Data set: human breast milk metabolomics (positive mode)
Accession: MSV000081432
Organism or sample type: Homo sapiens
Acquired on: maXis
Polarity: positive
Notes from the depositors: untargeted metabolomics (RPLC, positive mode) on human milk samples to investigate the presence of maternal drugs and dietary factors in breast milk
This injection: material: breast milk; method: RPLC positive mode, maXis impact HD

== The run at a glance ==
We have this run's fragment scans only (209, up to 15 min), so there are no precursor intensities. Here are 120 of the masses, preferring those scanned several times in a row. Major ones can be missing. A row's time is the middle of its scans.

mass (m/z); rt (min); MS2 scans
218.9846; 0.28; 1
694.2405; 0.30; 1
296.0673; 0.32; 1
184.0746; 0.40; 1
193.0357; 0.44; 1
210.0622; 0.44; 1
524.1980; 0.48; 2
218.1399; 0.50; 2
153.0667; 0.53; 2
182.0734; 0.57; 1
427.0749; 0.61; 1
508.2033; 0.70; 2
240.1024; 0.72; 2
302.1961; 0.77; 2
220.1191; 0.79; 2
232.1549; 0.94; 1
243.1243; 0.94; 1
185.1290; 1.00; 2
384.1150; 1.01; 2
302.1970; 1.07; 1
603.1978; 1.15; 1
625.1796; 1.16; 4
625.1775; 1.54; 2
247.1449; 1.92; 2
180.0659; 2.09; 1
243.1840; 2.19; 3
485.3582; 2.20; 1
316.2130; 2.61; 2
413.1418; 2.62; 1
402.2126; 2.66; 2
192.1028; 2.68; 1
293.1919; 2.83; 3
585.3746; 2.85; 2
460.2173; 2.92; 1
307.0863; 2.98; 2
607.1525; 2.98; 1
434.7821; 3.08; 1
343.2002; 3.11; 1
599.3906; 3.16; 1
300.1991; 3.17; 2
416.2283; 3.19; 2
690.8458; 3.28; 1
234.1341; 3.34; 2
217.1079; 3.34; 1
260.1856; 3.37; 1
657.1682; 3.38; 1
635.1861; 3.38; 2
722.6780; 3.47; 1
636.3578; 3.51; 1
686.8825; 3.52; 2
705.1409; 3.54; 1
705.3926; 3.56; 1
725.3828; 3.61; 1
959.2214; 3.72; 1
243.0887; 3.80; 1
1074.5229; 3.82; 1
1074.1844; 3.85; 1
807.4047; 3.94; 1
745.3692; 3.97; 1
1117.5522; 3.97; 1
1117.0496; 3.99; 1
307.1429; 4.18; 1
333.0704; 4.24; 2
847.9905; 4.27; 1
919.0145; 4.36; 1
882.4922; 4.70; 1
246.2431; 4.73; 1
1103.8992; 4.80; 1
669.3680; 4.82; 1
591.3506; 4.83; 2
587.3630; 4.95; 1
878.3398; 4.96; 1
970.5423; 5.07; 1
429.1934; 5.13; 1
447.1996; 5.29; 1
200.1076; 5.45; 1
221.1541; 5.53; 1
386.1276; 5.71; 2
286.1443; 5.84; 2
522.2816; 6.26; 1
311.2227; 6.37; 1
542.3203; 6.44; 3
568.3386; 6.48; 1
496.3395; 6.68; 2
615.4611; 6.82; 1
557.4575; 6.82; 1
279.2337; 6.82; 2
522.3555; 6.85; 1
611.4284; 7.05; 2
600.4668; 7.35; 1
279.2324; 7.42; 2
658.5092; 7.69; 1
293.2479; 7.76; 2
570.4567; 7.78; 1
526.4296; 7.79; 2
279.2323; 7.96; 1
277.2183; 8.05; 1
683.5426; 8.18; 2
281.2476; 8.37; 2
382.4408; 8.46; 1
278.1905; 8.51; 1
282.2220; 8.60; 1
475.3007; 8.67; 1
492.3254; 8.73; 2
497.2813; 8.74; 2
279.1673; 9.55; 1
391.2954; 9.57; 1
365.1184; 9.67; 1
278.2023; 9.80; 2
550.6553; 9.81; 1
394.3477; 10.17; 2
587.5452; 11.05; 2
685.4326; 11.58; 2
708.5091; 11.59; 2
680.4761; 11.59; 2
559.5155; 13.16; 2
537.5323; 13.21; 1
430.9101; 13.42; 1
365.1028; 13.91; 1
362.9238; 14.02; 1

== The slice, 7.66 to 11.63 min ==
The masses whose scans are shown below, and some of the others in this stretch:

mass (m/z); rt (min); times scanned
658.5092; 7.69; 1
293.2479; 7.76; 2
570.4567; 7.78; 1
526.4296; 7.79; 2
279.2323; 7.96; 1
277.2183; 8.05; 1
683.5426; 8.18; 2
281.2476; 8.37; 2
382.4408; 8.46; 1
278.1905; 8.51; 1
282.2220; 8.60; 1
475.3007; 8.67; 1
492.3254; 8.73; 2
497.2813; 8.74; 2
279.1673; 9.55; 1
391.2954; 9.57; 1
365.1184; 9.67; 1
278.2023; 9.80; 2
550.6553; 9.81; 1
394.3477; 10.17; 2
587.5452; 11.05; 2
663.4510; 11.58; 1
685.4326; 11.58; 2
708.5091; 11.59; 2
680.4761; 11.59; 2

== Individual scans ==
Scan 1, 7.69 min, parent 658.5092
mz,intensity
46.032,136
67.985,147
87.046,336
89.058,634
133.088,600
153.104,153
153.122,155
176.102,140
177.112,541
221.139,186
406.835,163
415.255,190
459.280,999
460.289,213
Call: Ion formula probably C33H72NO11+. This scan alone may not settle the call.

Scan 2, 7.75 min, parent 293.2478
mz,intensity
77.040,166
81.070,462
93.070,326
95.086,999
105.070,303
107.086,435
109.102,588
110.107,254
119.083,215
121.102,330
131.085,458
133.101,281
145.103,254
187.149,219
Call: Ion formula probably C19H33O2+.
Peaks:
m/z 77.040 C6H5+
m/z 81.070 C6H9+
m/z 93.070 C7H9+
m/z 95.086 C7H11+
m/z 105.070 C8H9+
m/z 107.086 C8H11+
m/z 109.102 C8H13+
m/z 121.102 C9H13+
m/z 131.085 C10H11+
m/z 133.101 C10H13+
m/z 145.103 C11H13+

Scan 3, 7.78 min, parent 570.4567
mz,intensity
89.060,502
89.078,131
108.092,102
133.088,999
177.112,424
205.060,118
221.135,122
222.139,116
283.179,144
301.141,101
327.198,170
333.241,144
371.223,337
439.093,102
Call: Ion formula probably C29H64NO9+. This scan alone may not settle the call.
Peaks:
m/z 89.060 C4H9O2+
m/z 177.112 C8H17O4+
m/z 221.135 C17H17+

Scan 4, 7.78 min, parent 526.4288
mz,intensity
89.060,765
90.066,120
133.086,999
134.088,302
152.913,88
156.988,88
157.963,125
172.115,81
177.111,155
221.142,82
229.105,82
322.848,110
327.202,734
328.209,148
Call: Likely formula C27H56O8 ([M+NH4]+, ion C27H60NO8+). Likely class: Organooxygen compounds.
Candidates for C27H56O8 [M+NH4]+, with the chance of each:
CCCCCCCCCCCCCOCCOCCOCCOCCOCCOCCOCCO 18%
CCCCCCCCCCCC(C)OCCOCCOCCOCCOCCOCCOCCO (in silico) 6%
other 76%
Peaks:
m/z 327.202 C14H31O8+

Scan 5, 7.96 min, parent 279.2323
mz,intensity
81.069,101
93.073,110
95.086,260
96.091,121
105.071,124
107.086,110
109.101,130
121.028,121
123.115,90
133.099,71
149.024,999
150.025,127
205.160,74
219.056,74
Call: Composition C18H31O2+; not identified further. Some main peaks are unassigned, so the spectrum may be mixed.

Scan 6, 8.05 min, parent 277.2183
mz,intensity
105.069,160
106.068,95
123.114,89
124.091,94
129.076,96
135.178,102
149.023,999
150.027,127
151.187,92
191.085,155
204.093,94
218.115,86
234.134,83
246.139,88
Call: Ion formula probably C18H29O2+. This scan alone may not settle the call. Some main peaks are unassigned, so the spectrum may be mixed.

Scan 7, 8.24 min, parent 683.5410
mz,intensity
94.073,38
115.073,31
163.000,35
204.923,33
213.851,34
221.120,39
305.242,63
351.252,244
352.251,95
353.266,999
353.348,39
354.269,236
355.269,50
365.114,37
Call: Composition C38H76NaO8+; not identified further. This scan alone may not settle the call.

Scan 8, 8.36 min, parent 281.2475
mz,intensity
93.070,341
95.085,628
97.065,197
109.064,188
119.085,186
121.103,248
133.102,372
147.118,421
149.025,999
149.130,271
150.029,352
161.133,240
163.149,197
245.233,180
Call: Composition C18H33O2+; not identified further. Some main peaks are unassigned, so the spectrum may be mixed.

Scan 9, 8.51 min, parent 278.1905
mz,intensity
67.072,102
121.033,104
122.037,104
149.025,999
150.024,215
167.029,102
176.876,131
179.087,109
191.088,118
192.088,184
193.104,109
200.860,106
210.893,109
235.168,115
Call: Ion formula probably C20H24N+. Some main peaks are unassigned, so the spectrum may be mixed.

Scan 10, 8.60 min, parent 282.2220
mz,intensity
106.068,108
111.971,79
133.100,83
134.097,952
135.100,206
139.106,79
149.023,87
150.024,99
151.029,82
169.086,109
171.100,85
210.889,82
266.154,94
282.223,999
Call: Likely formula C20H27N ([M+H]+, ion C20H28N+). This scan alone may not settle the call.
Candidates for C20H27N [M+H]+, with the chance of each:
N-phenyl-4-(2,4,4-trimethylpentan-2-yl)aniline, CC(C)(C)CC(C)(C)c1ccc(Nc2ccccc2)cc1 19%
DBDPA, CC(C)(C)c1ccc(Nc2ccc(C(C)(C)C)cc2)cc1 11%
other 70%
Peaks:
m/z 134.097 C9H12N+
m/z 282.223 C20H28N+ precursor

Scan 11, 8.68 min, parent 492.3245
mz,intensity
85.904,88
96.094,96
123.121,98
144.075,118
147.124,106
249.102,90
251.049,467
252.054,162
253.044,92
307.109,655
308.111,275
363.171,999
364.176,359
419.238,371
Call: Ion formula probably C30H42N3O3+.
Peaks:
m/z 249.102 C16H13N2O+
m/z 307.109 C18H15N2O3+
m/z 363.171 C22H23N2O3+
m/z 419.238 C26H31N2O3+

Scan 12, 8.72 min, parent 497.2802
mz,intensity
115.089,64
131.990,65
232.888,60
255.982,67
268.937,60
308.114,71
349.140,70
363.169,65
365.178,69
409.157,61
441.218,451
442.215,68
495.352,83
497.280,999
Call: Composition C28H43NaO4P+; not identified further. This ion alone may not settle the call.

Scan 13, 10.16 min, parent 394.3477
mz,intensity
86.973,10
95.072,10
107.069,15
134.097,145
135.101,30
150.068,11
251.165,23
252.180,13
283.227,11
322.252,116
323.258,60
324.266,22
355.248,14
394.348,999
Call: [M+H]+ of C28H43N, probably DODPA, CC(C)(C)CC(C)(C)c1ccc(Nc2ccc(C(C)(C)CC(C)(C)C)cc2)cc1.
Candidates for C28H43N [M+H]+, with the chance of each:
DODPA, CC(C)(C)CC(C)(C)c1ccc(Nc2ccc(C(C)(C)CC(C)(C)C)cc2)cc1 70%
CCC(C)CC(C)(C)c1ccc(Nc2ccc(C(C)(C)CC(C)(C)C)cc2)cc1 6%
other 24%
Peaks:
m/z 134.097 C9H12N+
m/z 322.252 C23H32N+ (*C(C)(C)c1ccc(Nc2ccc(C(C)(C)CC(C)(C)C)cc2)cc1)
m/z 394.348 C28H44N+ precursor

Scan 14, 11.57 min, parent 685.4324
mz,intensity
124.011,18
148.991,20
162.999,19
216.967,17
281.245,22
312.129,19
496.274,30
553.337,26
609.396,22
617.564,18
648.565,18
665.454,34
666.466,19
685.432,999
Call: Ion formula probably C42H63NaO4P+. This ion alone may not settle the call.

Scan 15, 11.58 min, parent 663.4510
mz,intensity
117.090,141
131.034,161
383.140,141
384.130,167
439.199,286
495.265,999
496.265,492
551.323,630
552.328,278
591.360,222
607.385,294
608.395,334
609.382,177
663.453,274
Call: Tentatively Tris(2,4-di-tert-butylphenyl)phosphate, CC(C)(C)c1ccc(OP(=O)(Oc2ccc(C(C)(C)C)cc2C(C)(C)C)Oc2ccc(C(C)(C)C)cc2C(C)(C)C)c(C(C)(C)C)c1 or a related isomer (C42H63O4P, [M+H]+).

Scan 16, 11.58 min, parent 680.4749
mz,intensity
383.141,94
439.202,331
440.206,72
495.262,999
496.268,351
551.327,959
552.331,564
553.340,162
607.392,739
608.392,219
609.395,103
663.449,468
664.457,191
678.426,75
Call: Elutes with scan 15, and the two masses fit one molecule, C42H63O4P, as [M+H]+ there and [M+NH4]+ here. So this ion is probably C42H67NO4P+.
Peaks:
m/z 383.141 C22H24O4P+
m/z 439.202 C26H32O4P+
m/z 495.262 C30H40O4P+
m/z 551.327 C34H48O4P+
m/z 553.340 C34H50O4P+
m/z 607.392 C38H56O4P+
m/z 608.392 C37H55NO4P+
m/z 663.449 C42H64O4P+
m/z 664.457 C41H63NO4P+

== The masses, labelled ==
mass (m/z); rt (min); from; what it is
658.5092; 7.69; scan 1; tentatively C33H72NO11+
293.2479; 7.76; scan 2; tentatively C19H33O2+
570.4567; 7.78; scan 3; tentatively C29H64NO9+
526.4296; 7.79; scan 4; probably C27H56O8 [M+NH4]+
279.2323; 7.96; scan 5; probably C18H31O2+ (the spectrum may be mixed)
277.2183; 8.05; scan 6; tentatively C18H29O2+ (the spectrum may be mixed)
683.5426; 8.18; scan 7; probably C38H76NaO8+
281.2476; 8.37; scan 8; probably C18H33O2+ (the spectrum may be mixed)
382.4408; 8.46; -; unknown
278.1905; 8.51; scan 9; tentatively C20H24N+ (the spectrum may be mixed)
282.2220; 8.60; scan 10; probably C20H27N [M+H]+
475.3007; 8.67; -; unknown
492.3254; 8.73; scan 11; tentatively C30H42N3O3+
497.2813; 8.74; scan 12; probably C28H43NaO4P+
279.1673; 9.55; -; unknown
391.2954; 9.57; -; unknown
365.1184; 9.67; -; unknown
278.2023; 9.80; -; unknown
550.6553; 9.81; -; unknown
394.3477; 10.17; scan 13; likely DODPA, C28H43N [M+H]+, usually a lab contaminant
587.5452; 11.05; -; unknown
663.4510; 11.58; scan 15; tentatively Tris(2,4-di-tert-butylphenyl)phosphate or an isomer, C42H63O4P [M+H]+, usually a lab contaminant
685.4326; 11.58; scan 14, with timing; probably [M+Na]+ of the molecule that gives 663.4510 (tentatively Tris(2,4-di-tert-butylphenyl)phosphate or an isomer), usually a lab contaminant
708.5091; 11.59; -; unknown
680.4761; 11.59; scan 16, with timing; probably [M+NH4]+ of the molecule that gives 663.4510 (tentatively Tris(2,4-di-tert-butylphenyl)phosphate or an isomer), usually a lab contaminant

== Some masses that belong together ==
- At 11.58 min, 3 masses probably come from one molecule, tentatively Tris(2,4-di-tert-butylphenyl)phosphate or an isomer (C42H63O4P), usually a lab contaminant: 663.4510 [M+H]+, 685.4326 [M+Na]+ and 680.4761 [M+NH4]+.